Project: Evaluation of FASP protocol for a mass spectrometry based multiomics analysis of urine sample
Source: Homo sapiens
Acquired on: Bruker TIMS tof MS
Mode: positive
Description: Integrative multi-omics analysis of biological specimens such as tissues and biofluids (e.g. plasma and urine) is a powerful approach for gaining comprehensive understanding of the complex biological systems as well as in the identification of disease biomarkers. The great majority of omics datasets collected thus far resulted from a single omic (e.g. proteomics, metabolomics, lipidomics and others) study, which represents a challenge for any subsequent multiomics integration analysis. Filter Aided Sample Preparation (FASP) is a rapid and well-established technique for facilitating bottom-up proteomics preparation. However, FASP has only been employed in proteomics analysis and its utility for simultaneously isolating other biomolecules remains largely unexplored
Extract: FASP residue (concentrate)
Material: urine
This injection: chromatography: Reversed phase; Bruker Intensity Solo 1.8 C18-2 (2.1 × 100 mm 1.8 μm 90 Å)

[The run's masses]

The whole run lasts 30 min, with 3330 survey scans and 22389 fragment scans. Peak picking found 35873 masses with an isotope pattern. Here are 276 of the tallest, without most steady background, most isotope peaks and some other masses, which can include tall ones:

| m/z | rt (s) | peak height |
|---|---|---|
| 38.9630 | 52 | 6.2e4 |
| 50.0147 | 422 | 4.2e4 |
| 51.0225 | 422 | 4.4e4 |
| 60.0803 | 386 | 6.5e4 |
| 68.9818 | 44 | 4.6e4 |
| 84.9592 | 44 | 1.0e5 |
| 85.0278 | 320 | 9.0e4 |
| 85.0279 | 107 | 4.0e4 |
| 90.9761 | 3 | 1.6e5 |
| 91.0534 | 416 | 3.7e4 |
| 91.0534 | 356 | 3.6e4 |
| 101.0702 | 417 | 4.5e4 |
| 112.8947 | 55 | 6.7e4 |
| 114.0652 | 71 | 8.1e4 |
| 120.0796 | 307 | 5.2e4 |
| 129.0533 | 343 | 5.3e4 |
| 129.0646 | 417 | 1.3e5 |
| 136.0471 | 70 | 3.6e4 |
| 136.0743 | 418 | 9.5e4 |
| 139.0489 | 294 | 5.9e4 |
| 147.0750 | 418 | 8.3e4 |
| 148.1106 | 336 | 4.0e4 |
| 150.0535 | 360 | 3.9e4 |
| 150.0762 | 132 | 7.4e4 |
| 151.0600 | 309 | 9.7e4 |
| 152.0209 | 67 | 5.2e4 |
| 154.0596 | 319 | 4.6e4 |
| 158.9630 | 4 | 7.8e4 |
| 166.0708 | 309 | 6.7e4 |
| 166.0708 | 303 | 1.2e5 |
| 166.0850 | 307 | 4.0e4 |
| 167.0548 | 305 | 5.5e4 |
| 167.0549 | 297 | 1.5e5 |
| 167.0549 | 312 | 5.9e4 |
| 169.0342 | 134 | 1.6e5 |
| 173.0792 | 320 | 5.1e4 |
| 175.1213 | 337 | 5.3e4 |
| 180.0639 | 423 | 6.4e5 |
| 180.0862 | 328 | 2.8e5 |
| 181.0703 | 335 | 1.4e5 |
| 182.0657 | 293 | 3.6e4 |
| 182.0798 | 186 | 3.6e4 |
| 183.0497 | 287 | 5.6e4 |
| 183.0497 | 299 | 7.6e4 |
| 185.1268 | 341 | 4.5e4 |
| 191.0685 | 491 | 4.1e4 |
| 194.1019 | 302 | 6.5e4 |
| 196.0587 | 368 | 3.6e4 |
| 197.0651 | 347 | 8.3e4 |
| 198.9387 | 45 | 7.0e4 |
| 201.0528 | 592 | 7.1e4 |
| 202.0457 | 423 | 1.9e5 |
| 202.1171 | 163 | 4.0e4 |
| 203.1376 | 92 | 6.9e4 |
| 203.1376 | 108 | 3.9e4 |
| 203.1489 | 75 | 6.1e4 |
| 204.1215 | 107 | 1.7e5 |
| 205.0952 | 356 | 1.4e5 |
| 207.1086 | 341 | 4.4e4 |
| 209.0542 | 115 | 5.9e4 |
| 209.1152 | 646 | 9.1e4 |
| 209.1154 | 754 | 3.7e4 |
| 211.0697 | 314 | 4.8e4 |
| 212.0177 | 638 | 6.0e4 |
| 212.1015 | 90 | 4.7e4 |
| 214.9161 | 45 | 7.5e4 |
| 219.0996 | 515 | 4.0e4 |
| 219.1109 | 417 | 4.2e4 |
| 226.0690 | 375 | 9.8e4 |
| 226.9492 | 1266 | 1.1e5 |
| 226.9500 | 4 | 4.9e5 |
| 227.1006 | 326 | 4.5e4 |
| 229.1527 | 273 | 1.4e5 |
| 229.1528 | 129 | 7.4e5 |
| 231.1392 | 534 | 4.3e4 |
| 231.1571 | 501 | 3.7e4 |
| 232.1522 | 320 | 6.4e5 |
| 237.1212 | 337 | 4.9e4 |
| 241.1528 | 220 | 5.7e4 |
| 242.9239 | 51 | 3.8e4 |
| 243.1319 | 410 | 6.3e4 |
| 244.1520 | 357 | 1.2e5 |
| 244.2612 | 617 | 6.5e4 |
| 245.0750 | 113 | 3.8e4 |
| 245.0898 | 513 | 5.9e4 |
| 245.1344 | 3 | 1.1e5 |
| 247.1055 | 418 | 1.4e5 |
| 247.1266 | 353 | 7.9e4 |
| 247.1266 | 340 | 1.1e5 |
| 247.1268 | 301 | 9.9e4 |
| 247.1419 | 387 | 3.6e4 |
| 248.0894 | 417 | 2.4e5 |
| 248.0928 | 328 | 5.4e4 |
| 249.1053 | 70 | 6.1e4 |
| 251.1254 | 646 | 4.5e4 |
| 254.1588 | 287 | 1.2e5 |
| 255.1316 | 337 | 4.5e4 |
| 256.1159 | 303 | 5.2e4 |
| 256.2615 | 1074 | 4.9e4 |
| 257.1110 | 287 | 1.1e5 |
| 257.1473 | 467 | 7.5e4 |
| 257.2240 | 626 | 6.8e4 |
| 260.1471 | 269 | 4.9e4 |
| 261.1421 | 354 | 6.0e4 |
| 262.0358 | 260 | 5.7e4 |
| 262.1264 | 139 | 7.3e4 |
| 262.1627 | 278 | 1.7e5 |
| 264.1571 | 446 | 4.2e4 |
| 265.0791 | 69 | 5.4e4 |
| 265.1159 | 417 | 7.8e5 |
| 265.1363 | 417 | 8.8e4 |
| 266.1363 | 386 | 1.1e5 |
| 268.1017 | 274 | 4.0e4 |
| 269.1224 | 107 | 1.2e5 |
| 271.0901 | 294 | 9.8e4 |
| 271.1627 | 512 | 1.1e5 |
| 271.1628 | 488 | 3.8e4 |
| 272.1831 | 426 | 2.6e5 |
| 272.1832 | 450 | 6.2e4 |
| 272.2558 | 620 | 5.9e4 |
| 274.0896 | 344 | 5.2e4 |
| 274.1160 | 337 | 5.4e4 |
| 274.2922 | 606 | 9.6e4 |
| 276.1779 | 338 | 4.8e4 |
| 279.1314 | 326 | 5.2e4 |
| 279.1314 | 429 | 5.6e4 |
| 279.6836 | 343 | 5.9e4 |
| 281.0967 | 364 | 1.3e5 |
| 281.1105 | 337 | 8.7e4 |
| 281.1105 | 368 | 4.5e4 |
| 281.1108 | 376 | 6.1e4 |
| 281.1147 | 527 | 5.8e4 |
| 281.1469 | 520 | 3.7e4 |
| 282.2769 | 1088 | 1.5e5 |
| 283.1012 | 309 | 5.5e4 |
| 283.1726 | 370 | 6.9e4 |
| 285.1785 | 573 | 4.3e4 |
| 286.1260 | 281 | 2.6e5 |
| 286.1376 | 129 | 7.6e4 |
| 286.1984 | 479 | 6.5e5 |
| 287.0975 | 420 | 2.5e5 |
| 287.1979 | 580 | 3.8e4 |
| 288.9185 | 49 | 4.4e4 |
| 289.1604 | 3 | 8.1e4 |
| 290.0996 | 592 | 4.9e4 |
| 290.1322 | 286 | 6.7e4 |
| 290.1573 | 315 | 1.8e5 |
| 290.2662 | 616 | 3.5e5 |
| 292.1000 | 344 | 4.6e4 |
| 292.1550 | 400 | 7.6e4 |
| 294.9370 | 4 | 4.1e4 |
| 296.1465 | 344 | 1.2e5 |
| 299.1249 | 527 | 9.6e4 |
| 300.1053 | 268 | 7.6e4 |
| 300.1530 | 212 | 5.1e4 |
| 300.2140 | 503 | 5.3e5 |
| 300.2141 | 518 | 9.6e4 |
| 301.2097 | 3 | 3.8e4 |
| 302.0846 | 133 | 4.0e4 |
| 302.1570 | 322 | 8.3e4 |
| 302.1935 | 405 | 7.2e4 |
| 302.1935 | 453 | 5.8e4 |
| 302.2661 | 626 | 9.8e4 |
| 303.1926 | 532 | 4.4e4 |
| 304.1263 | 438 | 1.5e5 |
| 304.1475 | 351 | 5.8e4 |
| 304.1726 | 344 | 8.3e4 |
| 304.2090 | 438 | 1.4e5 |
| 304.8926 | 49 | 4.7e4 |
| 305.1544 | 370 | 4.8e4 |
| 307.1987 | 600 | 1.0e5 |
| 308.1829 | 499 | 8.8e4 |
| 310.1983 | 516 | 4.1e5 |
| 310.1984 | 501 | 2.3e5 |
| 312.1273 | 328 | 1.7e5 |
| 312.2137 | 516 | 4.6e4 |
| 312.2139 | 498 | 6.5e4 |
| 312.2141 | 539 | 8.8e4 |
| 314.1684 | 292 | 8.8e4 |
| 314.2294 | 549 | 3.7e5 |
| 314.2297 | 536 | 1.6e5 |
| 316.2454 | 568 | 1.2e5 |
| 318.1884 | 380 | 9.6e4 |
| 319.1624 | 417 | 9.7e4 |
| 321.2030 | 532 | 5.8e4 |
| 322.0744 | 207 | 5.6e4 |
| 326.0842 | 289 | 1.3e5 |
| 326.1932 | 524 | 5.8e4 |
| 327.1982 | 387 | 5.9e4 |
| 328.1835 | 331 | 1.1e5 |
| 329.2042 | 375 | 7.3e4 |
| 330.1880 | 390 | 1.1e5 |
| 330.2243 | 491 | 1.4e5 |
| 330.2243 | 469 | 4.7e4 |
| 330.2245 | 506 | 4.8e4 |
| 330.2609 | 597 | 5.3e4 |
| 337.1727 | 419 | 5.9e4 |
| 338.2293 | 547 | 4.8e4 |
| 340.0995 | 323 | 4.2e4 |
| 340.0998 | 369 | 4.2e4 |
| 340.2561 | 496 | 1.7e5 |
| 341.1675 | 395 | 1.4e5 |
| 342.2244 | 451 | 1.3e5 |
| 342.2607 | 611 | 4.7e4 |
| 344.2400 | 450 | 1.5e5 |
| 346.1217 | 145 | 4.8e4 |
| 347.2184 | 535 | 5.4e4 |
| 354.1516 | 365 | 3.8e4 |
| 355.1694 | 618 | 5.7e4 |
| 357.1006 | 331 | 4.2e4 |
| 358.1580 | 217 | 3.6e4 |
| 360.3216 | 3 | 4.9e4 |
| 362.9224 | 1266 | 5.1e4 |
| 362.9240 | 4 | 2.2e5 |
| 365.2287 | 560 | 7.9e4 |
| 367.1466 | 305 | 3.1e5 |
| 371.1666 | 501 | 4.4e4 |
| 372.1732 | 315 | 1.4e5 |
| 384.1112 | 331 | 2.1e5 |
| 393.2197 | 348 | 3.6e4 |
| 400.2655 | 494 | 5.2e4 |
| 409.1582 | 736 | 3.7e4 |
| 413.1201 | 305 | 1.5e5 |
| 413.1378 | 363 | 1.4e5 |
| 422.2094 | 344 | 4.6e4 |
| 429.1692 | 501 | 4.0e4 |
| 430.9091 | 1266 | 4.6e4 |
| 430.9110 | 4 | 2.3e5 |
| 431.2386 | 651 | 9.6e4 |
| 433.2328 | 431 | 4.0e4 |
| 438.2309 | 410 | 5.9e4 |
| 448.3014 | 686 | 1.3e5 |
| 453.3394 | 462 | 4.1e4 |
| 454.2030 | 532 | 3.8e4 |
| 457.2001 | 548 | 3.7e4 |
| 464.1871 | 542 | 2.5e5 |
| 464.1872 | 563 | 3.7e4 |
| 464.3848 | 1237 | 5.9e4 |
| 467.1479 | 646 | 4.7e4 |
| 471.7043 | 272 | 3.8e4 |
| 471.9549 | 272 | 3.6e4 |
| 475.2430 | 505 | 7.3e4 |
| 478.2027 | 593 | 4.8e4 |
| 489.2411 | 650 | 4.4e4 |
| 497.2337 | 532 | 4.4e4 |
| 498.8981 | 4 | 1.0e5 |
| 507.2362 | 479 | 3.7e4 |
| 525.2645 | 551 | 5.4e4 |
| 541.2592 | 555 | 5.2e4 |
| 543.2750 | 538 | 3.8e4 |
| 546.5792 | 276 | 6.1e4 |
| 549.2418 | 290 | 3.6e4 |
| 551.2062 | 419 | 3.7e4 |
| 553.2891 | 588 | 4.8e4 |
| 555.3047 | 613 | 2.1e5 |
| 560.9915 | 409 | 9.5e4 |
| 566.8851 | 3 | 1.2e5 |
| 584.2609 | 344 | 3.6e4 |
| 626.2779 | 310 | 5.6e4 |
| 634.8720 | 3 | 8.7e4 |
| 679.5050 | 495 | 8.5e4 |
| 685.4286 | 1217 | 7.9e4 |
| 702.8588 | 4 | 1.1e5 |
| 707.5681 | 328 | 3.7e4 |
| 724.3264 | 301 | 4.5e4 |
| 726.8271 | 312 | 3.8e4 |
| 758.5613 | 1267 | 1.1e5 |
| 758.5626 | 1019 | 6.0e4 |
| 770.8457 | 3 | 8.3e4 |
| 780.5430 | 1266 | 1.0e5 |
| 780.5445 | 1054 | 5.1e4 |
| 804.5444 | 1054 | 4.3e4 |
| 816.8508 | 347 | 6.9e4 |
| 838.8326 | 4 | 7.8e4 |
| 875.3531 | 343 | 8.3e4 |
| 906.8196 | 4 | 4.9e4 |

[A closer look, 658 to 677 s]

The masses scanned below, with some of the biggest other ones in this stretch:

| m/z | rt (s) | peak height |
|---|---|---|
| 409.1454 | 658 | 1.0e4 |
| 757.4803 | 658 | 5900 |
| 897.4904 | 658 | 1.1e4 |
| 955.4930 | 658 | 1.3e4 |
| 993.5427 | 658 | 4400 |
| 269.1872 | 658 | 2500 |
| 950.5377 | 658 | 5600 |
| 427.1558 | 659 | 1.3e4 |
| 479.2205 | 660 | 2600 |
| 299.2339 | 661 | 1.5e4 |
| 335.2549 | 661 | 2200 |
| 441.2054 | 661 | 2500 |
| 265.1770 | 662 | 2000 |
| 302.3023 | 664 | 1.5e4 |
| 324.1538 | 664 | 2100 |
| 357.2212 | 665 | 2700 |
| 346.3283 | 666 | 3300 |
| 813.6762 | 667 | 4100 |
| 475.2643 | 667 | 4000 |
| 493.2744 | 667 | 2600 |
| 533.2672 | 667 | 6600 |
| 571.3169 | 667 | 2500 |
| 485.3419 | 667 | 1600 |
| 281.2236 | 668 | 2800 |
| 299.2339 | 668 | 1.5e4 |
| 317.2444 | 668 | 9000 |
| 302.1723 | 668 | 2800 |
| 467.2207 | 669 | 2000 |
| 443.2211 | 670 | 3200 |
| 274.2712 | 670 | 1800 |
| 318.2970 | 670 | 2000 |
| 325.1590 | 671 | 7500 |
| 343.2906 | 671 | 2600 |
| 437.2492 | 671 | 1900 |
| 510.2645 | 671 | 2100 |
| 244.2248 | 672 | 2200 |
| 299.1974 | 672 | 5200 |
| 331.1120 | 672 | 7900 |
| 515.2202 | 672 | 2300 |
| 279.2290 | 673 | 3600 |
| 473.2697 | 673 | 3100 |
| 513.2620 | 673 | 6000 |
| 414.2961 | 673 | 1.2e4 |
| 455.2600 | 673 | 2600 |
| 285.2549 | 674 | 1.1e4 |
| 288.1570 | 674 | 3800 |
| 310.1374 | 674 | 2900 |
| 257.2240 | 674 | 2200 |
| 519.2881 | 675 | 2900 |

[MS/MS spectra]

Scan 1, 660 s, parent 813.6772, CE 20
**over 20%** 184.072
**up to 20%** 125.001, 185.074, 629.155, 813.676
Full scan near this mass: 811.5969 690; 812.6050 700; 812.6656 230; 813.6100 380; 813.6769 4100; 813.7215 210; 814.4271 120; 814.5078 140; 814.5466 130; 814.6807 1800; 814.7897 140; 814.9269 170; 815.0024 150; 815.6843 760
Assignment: Fragments are those of a sphingomyelin. Mass fits SM 42:2;O2, C47H93N2O6P, as [M+H]+.
Peak formulas, by exact mass:
  184.072 C5H15NO4P+
  813.676 precursor

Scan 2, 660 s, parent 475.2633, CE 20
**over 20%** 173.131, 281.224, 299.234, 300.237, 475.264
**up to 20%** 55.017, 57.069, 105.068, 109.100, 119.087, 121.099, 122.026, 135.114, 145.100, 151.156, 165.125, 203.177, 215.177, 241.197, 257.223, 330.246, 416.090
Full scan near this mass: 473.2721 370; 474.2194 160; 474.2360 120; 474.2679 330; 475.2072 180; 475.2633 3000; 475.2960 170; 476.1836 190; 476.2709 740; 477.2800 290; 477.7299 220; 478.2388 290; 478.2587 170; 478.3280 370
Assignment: Tentative composition C27H39O7+. This scan alone may not settle the call. Much of the strong signal is not assigned to this ion.

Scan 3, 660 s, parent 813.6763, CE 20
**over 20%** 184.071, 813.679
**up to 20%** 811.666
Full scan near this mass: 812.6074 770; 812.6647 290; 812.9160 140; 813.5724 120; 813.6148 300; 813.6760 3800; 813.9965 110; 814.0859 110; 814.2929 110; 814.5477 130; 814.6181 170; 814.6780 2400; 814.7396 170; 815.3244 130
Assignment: Level 3: SM 42:2;O2 | C47H93N2O6P | [M+H]+.
Peak formulas, by exact mass:
  184.071 C5H15NO4P+
  813.679 precursor

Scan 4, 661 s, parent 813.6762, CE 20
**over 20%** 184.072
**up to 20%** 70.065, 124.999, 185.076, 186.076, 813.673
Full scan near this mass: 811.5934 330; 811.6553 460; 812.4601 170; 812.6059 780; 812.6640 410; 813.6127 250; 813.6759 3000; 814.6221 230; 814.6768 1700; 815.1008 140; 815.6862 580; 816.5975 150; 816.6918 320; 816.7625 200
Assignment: sphingomyelin; SM 42:2;O2; C47H93N2O6P; [M+H]+.
Peak formulas, by exact mass:
  70.065 C4H8N+
  124.999 C2H6O4P+
  184.072 C5H15NO4P+
  813.673 precursor

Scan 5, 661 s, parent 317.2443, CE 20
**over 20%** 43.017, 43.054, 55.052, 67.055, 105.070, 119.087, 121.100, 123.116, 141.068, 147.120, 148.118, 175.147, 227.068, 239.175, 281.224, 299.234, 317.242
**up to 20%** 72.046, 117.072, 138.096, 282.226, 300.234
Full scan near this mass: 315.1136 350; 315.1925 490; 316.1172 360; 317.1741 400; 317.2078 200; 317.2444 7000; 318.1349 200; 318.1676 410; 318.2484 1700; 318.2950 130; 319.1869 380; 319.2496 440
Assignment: Neutral losses: H2O to 299.234, 2 H2O to 281.224. Small ions: 123.116 C9H15+, 121.100 C9H13+, 43.054 C3H7+, 43.017 C2H3O+.

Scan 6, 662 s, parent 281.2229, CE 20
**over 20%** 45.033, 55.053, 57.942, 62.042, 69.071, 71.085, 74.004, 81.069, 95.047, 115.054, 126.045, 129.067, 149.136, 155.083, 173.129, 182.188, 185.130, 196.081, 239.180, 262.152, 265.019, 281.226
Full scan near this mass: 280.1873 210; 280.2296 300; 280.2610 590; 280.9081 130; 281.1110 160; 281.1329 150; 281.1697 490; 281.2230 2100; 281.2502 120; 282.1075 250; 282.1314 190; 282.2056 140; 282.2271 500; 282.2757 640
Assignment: Comes out with scan 2, which has this ion among its fragments, so it may be a piece broken off in the ion source. Going by this scan only: Small ions: 81.069 C6H9+, 71.085 C5H11+, 45.033 C2H5O+.

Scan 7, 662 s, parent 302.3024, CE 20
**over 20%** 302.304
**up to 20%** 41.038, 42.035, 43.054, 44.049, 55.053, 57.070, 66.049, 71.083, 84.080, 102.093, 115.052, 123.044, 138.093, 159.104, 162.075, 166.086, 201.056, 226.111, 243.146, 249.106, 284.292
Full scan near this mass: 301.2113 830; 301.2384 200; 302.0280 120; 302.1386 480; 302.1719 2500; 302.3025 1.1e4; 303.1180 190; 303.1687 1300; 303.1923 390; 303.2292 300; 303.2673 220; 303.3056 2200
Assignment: Composition C18H40NO2+; not identified further. Confidence 0.97.
Peak formulas, by exact mass:
  41.038 C3H5+
  42.035 C2H4N+
  43.054 C3H7+
  44.049 C2H6N+
  55.053 C4H7+
  57.070 C4H9+
  84.080 C5H10N+
  284.292 C18H38NO+
  302.304 precursor

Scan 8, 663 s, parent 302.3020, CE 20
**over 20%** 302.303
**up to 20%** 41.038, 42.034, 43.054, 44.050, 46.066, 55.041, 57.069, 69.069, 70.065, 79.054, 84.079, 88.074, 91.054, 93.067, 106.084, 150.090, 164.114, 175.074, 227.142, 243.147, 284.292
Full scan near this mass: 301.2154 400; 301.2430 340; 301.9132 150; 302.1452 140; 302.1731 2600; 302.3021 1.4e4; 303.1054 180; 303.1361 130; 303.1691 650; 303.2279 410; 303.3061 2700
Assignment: Tentative composition C18H40NO2+. Confidence 0.54.
Peak formulas, by exact mass:
  41.038 C3H5+
  42.034 C2H4N+
  43.054 C3H7+
  44.050 C2H6N+
  57.069 C4H9+
  69.069 C5H9+
  70.065 C4H8N+
  79.054 C6H7+
  88.074 C4H10NO+
  302.303 precursor

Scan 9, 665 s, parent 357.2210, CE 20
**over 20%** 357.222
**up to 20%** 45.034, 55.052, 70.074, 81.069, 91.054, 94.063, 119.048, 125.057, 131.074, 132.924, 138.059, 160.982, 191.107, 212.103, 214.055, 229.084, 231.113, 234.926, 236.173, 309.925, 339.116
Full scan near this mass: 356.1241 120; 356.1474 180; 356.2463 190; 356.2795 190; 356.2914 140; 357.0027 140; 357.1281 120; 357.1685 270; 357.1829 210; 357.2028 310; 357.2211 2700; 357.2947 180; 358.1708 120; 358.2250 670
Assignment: Small ions: 81.069 C6H9+, 45.034 C2H5O+.

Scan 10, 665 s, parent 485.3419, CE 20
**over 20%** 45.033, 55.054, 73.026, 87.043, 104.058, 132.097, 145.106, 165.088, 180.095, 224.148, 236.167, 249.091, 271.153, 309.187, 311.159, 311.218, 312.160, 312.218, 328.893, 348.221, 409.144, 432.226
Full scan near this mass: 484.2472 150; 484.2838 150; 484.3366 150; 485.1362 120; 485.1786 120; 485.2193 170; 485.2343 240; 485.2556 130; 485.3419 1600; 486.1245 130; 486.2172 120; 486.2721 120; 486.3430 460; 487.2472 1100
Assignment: Small ions: 55.054 C4H7+, 45.033 C2H5O+.

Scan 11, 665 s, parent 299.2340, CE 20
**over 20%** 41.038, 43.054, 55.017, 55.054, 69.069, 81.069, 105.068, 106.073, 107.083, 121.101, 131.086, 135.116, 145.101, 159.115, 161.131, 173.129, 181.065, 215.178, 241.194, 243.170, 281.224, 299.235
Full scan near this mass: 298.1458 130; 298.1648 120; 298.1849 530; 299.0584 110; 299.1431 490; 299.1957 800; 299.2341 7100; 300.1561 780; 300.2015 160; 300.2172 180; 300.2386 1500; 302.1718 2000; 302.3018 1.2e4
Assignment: Composition C21H31O+; not identified further. Confidence 0.93.
Peak formulas, by exact mass:
  41.038 C3H5+
  43.054 C3H7+
  55.017 C3H3O+
  55.054 C4H7+
  69.069 C5H9+
  81.069 C6H9+
  121.101 C9H13+
  135.116 C10H15+
  161.131 C12H17+
  215.178 C16H23+
  241.194 C18H25+
  281.224 C21H29+
  299.235 precursor

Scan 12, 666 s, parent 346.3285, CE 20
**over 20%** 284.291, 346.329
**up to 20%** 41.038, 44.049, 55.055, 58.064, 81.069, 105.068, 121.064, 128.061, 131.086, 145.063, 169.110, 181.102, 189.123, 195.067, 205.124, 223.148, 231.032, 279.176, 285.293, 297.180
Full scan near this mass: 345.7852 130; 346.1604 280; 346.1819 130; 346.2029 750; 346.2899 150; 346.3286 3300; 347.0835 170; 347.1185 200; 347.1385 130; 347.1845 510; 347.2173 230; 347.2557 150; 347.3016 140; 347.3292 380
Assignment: Tentative composition C20H44NO3+.

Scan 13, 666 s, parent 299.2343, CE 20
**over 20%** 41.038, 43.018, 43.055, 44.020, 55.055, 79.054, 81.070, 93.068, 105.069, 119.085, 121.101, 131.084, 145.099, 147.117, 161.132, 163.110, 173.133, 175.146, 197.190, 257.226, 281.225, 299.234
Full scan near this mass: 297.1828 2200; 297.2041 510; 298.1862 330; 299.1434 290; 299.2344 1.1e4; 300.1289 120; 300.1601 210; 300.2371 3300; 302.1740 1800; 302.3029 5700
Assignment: Composition C21H31O+; not identified further. Confidence 0.95.
Peak formulas, by exact mass:
  41.038 C3H5+
  43.018 C2H3O+
  79.054 C6H7+
  81.070 C6H9+
  105.069 C8H9+
  119.085 C9H11+
  121.101 C9H13+
  131.084 C10H11+
  145.099 C11H13+
  161.132 C12H17+
  163.110 C11H15O+
  281.225 C21H29+
  299.234 precursor
Candidates for C21H30O [M+H]+, with the chance of each:
  C#CC1CCC2C3CC=C4CC(O)CCC4(C)C3CCC12C (0.05)
  C=CC1=CCC2C3CCC4CC(=O)CCC4(C)C3CC(C)C12 (0.04)
  C=CC1=CCC2C3CCC4CC(=O)CCC4(C)C3CCC12C (0.03)
  none of these (0.88)

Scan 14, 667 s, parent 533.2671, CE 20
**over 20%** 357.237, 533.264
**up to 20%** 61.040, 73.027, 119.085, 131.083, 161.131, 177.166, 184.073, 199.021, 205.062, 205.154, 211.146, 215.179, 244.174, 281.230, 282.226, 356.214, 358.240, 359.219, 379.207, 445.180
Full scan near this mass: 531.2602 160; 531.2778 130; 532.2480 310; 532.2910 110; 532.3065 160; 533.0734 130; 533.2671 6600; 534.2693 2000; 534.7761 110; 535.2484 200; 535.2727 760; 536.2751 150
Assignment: Neutral losses: C6H8O6 to 357.237. Small ions: 119.085 C9H11+.

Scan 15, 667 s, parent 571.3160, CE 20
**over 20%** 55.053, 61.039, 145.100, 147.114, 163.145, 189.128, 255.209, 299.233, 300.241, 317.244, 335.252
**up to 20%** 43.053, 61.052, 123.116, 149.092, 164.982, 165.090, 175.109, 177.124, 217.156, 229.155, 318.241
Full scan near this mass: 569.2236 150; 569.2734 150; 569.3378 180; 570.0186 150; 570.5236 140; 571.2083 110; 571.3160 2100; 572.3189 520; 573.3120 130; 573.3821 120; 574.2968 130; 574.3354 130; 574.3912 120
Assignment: Small ions: 145.100 C11H13+, 123.116 C9H15+, 43.053 C3H7+.

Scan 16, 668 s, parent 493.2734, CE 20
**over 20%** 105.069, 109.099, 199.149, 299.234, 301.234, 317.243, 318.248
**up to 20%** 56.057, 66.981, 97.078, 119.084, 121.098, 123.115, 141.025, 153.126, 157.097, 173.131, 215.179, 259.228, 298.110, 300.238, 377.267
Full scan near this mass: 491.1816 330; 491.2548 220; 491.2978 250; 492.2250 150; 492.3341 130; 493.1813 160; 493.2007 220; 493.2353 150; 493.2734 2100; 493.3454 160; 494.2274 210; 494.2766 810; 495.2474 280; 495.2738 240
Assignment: Tentative composition C27H41O8+. This scan alone may not settle the call. Much of the strong signal is not assigned to this ion.

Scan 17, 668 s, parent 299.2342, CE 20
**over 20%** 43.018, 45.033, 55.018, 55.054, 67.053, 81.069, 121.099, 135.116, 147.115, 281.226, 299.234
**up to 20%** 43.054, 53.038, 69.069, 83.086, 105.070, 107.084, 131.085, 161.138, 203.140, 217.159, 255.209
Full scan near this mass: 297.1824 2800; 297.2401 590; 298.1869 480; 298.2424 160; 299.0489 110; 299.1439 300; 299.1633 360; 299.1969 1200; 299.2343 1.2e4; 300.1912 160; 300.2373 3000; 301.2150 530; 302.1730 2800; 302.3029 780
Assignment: Tentative composition C21H31O+. Confidence 0.85.
Peak formulas, by exact mass:
  43.018 C2H3O+
  43.054 C3H7+
  45.033 C2H5O+
  53.038 C4H5+
  55.018 C3H3O+
  55.054 C4H7+
  67.053 C5H7+
  69.069 C5H9+
  81.069 C6H9+
  107.084 C8H11+
  131.085 C10H11+
  135.116 C10H15+
  147.115 C11H15+
  255.209 C19H27+
  299.234 precursor

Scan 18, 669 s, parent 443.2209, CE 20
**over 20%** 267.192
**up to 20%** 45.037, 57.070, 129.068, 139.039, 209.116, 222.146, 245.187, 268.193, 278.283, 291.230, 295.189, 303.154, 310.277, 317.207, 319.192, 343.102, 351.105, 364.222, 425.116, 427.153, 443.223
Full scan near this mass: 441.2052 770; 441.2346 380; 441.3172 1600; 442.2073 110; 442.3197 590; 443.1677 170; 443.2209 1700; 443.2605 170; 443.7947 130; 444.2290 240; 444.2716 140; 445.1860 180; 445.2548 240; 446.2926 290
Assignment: Neutral losses: C6H8O6 to 267.192. Small ions: 57.070 C4H9+.

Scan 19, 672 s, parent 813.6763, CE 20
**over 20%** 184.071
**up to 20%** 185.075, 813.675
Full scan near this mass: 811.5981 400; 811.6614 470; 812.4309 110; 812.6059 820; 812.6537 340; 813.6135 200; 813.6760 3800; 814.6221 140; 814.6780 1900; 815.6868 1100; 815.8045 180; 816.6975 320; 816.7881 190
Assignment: sphingomyelin; SM 42:2;O2; C47H93N2O6P; [M+H]+.
Peak formulas, by exact mass:
  184.071 C5H15NO4P+
  813.675 precursor

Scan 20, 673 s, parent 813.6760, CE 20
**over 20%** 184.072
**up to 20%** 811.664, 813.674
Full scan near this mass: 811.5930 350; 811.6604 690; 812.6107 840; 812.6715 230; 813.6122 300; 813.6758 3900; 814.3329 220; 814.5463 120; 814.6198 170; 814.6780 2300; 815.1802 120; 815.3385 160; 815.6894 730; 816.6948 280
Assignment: [M+H]+ of SM 42:2;O2, C47H93N2O6P (rule-based lipid annotation).
Peak formulas, by exact mass:
  184.072 C5H15NO4P+
  813.674 precursor

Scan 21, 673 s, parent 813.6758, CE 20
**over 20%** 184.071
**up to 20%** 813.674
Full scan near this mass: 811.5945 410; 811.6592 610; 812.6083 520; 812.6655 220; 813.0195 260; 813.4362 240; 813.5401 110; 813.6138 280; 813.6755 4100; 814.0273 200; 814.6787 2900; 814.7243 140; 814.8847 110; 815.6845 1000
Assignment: Fragments are those of a sphingomyelin. Mass fits SM 42:2;O2, C47H93N2O6P, as [M+H]+.
Peak formulas, by exact mass:
  184.071 C5H15NO4P+
  813.674 precursor

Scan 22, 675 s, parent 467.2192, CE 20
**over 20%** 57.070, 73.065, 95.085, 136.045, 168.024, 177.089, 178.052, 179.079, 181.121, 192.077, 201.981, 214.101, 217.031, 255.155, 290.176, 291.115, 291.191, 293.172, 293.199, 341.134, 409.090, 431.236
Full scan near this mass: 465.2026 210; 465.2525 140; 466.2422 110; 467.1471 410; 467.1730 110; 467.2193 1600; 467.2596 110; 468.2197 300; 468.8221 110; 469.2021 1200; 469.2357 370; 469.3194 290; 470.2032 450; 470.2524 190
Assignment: Small ions: 95.085 C7H11+, 73.065 C4H9O+, 57.070 C4H9+.

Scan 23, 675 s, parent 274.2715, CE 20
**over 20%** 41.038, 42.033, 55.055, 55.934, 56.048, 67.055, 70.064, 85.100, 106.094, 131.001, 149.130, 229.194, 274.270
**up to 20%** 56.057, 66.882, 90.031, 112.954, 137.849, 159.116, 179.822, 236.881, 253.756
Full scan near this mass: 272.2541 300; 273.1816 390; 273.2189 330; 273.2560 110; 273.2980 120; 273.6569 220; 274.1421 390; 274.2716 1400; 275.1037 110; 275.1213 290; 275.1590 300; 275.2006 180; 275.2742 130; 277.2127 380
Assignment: Small ions: 85.100 C6H13+, 70.064 C4H8N+, 42.033 C2H4N+, 41.038 C3H5+. Possible markers: 70.064 (proline immonium).

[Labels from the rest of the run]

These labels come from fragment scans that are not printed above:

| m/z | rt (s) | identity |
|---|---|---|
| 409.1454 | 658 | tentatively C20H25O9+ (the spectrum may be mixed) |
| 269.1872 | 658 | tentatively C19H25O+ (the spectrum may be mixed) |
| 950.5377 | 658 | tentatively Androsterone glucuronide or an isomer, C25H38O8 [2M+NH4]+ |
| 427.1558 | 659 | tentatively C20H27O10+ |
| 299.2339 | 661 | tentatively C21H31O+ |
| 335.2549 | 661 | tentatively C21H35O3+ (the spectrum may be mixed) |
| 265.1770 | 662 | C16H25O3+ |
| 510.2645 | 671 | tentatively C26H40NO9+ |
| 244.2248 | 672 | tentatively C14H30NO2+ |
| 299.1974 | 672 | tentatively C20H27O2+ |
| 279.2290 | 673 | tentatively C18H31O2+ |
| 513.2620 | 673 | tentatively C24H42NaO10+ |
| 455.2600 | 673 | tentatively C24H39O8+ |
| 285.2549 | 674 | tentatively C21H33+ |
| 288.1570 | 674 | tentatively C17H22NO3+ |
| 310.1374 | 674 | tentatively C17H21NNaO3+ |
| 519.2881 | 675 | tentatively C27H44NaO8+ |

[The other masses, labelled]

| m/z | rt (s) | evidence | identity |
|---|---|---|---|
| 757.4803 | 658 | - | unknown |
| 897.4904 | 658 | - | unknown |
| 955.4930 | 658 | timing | probably [2M+Na]+ of the molecule that gives 950.5377 (tentatively Androsterone glucuronide or an isomer) |
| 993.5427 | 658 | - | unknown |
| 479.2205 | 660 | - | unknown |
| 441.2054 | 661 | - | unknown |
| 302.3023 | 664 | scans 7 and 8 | C18H40NO2+ |
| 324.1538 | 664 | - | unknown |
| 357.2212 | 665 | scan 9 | unknown |
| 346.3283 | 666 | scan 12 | tentatively C20H44NO3+ |
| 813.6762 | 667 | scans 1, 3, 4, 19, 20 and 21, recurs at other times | SM 42:2;O2, C47H93N2O6P [M+H]+ (perhaps background, or a peak's tail) |
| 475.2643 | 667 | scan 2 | tentatively C27H39O7+ (the spectrum may be mixed) |
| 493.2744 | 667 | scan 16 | tentatively C27H41O8+ (the spectrum may be mixed) |
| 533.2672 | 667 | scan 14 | unknown |
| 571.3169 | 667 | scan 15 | unknown |
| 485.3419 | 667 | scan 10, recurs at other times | unknown (perhaps background, or a peak's tail) |
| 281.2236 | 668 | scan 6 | unknown |
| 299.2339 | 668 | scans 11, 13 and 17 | C21H31O+ |
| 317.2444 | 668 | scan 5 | unknown |
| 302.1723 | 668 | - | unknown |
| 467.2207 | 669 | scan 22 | unknown |
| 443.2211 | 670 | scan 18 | unknown |
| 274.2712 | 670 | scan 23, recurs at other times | unknown (perhaps background, or a peak's tail) |
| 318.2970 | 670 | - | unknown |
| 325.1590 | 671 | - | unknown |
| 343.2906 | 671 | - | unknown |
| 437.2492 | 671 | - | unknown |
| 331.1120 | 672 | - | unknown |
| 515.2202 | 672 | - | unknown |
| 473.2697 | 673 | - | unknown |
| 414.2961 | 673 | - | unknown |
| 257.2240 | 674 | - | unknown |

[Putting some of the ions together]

- At 658 s, 2 masses probably come from one molecule, tentatively Androsterone glucuronide or an isomer (C25H38O8): 950.5377 [2M+NH4]+ and 955.4930 [2M+Na]+.